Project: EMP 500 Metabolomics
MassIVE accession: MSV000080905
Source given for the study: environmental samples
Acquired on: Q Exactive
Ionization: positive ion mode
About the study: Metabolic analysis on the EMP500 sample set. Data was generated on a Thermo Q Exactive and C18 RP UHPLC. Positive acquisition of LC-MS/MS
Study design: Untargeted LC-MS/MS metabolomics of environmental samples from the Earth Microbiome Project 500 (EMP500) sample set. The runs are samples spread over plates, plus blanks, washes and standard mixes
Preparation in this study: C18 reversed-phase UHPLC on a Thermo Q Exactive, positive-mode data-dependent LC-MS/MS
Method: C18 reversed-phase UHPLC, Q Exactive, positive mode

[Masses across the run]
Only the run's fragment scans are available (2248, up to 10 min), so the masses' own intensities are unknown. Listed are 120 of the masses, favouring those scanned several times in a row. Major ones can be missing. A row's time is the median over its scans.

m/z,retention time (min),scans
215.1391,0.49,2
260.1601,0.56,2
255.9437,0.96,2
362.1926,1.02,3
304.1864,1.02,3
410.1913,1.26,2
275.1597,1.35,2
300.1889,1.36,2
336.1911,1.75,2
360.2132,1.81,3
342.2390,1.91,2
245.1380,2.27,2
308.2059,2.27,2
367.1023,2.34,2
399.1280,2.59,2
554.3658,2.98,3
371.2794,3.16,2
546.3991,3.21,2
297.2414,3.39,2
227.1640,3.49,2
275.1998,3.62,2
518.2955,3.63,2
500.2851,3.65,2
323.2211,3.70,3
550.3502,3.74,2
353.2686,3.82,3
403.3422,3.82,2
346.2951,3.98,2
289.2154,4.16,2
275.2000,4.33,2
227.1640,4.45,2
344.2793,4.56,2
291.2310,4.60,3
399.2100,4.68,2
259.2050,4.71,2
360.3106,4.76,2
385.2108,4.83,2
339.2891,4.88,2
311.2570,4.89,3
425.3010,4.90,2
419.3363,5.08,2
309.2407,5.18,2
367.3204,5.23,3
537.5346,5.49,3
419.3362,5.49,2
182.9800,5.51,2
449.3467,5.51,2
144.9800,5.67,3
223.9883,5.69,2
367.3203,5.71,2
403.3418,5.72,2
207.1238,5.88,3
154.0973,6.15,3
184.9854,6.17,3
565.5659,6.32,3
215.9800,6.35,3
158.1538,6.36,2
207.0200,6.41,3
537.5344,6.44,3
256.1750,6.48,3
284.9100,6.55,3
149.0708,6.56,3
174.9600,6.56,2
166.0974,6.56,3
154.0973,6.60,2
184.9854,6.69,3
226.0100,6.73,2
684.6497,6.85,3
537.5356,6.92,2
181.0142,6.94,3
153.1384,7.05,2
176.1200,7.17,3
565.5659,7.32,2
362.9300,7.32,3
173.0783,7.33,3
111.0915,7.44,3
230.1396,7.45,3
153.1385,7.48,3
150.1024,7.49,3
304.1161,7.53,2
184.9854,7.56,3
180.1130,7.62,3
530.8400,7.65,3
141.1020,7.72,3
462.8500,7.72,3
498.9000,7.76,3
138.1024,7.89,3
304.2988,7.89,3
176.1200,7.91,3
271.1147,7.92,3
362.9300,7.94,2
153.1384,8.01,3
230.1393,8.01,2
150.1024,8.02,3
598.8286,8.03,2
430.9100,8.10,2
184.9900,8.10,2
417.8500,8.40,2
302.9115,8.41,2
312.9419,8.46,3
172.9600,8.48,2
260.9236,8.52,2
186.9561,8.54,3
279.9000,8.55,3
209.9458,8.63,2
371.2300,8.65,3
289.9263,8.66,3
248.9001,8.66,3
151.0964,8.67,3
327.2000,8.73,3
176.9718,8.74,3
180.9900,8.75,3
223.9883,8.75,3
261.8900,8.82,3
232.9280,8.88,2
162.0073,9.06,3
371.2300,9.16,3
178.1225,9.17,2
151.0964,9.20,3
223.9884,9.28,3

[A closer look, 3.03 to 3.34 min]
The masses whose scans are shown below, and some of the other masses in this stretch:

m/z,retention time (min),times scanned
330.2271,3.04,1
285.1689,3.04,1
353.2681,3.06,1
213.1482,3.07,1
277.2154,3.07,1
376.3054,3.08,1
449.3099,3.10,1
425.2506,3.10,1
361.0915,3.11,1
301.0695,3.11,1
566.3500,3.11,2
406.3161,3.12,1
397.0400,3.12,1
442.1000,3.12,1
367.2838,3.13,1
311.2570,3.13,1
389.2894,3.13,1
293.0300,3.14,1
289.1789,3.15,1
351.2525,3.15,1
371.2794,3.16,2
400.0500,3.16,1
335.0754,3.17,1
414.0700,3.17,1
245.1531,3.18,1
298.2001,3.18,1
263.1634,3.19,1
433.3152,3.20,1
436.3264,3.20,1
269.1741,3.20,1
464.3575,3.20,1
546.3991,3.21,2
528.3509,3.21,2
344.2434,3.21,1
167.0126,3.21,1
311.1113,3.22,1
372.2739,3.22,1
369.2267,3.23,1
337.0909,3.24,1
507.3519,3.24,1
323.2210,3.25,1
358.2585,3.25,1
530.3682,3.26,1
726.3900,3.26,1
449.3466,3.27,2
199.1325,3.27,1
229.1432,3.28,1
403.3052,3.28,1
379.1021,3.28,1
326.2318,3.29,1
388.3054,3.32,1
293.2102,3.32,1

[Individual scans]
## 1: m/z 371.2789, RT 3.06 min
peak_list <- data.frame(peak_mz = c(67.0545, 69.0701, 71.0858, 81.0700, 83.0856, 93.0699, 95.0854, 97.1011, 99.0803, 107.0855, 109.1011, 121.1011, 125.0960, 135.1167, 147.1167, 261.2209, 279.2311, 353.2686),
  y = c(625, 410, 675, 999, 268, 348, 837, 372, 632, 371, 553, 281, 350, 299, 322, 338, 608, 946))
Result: C21H39O5+; most likely C21H38O5 as [M+H]+. No structure assigned.

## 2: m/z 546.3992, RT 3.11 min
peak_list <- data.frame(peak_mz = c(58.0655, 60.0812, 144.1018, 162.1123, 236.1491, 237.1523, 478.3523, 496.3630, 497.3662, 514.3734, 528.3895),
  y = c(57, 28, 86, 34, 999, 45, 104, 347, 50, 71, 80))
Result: Level 4: C29H55NO8 | [M+H]+.

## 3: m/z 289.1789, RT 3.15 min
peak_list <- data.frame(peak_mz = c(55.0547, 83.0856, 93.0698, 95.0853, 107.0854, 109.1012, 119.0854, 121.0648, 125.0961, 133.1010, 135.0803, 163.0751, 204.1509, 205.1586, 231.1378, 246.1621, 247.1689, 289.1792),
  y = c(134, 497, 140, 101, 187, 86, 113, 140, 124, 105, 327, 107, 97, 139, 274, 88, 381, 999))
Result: The ion is C18H25O3+.

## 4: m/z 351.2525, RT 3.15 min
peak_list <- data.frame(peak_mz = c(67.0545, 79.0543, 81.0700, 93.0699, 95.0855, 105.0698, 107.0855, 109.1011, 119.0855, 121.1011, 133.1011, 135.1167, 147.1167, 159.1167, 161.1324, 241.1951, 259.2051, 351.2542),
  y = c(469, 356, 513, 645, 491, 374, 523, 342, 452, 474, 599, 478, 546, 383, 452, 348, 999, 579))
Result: The ion is C21H35O4+.

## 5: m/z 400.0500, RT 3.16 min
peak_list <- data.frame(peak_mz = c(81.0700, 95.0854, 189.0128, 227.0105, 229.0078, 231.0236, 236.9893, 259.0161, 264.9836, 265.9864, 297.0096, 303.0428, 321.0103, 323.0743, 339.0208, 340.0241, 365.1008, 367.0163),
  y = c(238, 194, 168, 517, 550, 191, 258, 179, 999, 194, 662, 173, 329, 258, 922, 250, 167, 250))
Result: Fragments with one fitting formula: 95.0854 C7H11+, 81.0700 C6H9+.

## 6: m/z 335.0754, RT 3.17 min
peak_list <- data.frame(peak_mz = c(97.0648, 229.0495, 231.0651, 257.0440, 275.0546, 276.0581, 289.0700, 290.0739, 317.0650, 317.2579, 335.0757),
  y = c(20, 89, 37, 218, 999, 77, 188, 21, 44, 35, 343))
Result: C16H15O8+; most likely C16H14O8 as [M+H]+. No structure assigned.

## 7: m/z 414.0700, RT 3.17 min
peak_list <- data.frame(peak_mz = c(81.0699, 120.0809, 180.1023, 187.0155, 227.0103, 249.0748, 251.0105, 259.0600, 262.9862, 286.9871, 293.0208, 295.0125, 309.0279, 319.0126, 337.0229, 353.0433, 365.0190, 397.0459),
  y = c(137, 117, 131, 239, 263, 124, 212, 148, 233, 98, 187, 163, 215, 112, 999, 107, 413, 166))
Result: Fragments with one fitting formula: 120.0809 C8H10N+, 81.0699 C6H9+.

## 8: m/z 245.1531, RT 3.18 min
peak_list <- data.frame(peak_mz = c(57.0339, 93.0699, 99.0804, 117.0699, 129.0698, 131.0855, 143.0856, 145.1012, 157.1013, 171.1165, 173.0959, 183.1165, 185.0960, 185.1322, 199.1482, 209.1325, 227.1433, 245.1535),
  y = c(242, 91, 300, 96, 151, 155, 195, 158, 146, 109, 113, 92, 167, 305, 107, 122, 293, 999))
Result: The ion is C16H21O2+.

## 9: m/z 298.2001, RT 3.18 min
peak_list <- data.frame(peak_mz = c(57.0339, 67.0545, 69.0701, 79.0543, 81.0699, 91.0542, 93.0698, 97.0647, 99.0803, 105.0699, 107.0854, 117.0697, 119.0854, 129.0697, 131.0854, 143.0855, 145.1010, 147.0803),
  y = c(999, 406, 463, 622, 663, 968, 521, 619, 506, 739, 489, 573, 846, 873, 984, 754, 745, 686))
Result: The ion is C16H28NO4+.

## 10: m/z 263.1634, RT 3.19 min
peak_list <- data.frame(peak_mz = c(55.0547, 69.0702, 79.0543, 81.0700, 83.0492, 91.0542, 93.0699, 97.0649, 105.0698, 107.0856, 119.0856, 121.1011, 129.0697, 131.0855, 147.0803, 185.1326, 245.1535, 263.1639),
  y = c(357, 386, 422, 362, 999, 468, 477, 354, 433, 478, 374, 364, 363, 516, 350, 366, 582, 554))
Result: The ion is C16H23O3+.

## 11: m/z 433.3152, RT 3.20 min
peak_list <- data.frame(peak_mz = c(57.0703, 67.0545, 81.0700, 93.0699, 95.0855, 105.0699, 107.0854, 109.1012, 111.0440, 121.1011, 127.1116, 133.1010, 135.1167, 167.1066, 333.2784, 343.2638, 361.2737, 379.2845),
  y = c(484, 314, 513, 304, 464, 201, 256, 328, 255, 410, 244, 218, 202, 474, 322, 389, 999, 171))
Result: Candidate ion formulas, none certain: C23H45O7+, score 0.83. The first would be C23H44O7 as [M+H]+. Losses from the precursor: 3 H2O to 379.2845. Fragments with one fitting formula: 121.1011 C9H13+, 109.1012 C8H13+, 95.0855 C7H11+, 81.0700 C6H9+, 57.0703 C4H9+.

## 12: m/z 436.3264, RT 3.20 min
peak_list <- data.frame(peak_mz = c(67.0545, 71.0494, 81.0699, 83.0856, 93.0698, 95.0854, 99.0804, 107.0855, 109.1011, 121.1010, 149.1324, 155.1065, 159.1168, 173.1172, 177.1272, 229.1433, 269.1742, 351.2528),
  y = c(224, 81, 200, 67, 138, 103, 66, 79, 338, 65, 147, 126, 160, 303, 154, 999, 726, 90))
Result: C22H46NO7+; most likely C22H42O7 as [M+NH4]+. No structure assigned.

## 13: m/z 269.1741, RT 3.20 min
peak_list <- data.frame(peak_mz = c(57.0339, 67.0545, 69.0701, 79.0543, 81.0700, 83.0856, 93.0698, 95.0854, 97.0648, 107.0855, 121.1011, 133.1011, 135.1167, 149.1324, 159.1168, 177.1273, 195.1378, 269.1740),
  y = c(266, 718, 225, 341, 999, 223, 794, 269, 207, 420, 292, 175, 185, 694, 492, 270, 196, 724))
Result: The ion is C15H25O4+.

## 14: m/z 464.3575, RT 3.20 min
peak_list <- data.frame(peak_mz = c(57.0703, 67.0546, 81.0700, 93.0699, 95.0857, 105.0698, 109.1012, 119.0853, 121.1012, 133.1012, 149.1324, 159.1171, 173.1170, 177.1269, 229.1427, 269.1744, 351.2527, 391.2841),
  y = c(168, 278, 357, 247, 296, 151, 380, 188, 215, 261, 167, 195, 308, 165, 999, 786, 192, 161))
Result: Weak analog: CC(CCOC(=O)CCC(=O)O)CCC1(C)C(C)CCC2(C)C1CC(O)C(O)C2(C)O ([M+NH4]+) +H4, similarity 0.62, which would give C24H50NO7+. Candidate ion formulas, none certain: C24H50NO7+, score 0.49. Fragments with one fitting formula: 133.1012 C10H13+, 109.1012 C8H13+, 95.0857 C7H11+, 81.0700 C6H9+, 67.0546 C5H7+.

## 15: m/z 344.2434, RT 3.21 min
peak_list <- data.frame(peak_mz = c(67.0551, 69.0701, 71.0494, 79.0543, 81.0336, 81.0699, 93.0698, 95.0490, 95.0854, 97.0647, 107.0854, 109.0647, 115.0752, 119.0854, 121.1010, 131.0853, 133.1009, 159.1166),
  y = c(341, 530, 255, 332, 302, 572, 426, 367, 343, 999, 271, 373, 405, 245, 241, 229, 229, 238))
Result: C18H34NO5+; most likely C18H30O5 as [M+NH4]+. No structure assigned.

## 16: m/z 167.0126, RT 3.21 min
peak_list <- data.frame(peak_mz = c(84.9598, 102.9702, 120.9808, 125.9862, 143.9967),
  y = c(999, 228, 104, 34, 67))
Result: Reads as inorganic or metal-containing ion.

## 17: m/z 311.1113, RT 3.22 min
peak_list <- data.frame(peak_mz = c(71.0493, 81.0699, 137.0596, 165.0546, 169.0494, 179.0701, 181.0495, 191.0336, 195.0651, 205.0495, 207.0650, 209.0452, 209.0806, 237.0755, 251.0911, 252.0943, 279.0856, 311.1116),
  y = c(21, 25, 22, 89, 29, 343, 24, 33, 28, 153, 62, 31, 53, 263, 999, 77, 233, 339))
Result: Ion formula probably C15H19O7+.

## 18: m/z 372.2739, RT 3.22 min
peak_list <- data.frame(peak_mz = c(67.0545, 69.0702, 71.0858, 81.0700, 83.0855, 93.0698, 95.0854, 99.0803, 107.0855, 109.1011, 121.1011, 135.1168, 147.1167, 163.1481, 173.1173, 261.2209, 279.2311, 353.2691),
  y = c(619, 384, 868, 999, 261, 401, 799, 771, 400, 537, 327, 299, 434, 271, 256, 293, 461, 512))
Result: A weak lead: FA 18:2;O ester of glycolic acid, C20H34O5, [M+NH4]+.

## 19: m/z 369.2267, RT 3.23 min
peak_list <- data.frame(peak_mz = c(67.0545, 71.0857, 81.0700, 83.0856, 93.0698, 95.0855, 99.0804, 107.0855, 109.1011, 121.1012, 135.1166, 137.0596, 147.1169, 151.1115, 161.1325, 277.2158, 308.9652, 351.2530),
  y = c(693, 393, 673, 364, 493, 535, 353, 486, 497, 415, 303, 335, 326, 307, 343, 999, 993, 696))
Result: C20H33O6+; most likely C20H32O6 as [M+H]+. No structure assigned. A better scan would help confirm this.

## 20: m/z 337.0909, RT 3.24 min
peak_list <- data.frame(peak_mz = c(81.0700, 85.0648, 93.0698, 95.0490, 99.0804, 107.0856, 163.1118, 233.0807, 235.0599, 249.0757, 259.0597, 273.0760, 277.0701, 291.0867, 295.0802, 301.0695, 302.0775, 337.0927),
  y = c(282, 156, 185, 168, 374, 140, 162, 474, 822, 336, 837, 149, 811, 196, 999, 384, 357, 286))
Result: The ion is C16H17O8+.

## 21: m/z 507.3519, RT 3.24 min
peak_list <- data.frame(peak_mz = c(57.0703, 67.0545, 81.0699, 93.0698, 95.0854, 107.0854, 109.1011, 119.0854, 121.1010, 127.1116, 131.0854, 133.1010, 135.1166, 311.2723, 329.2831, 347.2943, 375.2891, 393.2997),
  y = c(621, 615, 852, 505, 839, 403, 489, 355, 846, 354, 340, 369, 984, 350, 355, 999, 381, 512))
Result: Candidate ion formulas, none certain: C26H51O9+, score 0.80. The first would be C26H50O9 as [M+H]+. Fragments with one fitting formula: 135.1166 C10H15+, 121.1010 C9H13+, 95.0854 C7H11+, 81.0699 C6H9+, 57.0703 C4H9+.

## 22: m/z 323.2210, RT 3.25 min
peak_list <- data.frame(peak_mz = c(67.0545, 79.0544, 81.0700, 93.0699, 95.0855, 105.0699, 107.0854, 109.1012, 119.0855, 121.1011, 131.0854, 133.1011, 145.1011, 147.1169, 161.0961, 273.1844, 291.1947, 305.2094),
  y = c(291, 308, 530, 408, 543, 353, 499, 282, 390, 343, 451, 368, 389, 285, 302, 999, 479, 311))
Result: The ion is C19H31O4+.

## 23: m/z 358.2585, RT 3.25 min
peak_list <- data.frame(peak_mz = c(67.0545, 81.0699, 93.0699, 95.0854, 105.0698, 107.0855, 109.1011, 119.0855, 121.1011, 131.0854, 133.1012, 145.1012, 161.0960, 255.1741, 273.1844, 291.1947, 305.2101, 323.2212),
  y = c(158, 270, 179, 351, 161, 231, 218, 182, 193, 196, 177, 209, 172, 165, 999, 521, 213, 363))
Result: C19H36NO5+; most likely C19H32O5 as [M+NH4]+. No structure assigned.

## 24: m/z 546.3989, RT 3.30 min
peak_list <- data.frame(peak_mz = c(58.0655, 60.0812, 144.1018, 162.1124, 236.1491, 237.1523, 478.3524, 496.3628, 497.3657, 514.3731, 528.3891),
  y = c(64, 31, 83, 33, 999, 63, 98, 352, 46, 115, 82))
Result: Best formula C29H55NO8 as [M+H]+; not identified further.

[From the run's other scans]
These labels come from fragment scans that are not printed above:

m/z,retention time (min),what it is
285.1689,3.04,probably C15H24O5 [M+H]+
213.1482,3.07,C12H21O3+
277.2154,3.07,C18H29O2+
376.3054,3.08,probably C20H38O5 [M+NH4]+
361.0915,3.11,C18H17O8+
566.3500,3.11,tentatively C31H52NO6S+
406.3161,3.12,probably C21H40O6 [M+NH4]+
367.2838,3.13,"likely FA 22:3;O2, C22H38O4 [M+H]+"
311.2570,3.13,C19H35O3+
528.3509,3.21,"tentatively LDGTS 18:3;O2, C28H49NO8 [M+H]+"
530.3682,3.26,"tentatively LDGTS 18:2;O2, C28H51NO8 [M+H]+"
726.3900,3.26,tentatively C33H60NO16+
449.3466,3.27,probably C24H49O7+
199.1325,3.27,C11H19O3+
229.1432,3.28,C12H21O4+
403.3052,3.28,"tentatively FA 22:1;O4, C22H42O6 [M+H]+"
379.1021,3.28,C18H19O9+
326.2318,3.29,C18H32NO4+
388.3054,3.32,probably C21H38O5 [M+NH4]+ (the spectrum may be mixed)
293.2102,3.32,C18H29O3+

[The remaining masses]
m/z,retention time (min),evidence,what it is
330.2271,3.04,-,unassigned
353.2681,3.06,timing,probably [M+H-2H2O]+ of the molecule that gives 406.3161 (C21H40O6)
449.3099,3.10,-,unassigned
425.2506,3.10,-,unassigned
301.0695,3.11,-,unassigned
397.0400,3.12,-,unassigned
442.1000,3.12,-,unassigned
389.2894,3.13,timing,probably [M+H]+ of the molecule that gives 406.3161 (C21H40O6)
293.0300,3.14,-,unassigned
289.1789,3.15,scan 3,C18H25O3+
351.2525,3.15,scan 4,C21H35O4+
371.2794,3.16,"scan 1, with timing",probably [M+H-H2O]+ of the molecule that gives 406.3161 (C21H40O6)
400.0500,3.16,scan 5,unassigned
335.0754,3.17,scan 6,probably C16H14O8 [M+H]+
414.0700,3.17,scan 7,unassigned
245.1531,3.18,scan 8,C16H21O2+
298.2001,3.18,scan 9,C16H28NO4+
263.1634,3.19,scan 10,C16H23O3+
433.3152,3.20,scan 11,unassigned
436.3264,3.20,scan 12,probably C22H42O7 [M+NH4]+
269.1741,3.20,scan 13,C15H25O4+
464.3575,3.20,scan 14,unassigned
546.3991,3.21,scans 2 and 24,probably C29H55NO8 [M+H]+
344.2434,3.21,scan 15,probably C18H30O5 [M+NH4]+
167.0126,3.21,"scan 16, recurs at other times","probably an inorganic or metal-containing ion (perhaps background, or a peak's tail)"
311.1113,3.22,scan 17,tentatively C15H19O7+
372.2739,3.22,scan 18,"tentatively FA 18:2;O ester of glycolic acid, C20H34O5 [M+NH4]+"
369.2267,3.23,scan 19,probably C20H32O6 [M+H]+
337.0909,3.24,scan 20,C16H17O8+
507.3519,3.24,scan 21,unassigned
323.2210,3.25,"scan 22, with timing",probably [M+H-H2O]+ of the molecule that gives 358.2585 (C19H32O5)
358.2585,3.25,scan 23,probably C19H32O5 [M+NH4]+

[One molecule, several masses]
- At 3.12 min, 4 masses probably come from one molecule, C21H40O6: 406.3161 [M+NH4]+, 389.2894 [M+H]+, 371.2794 [M+H-H2O]+ and 353.2681 [M+H-2H2O]+.
- At 3.25 min, 2 masses probably come from one molecule, C19H32O5: 358.2585 [M+NH4]+ and 323.2210 [M+H-H2O]+.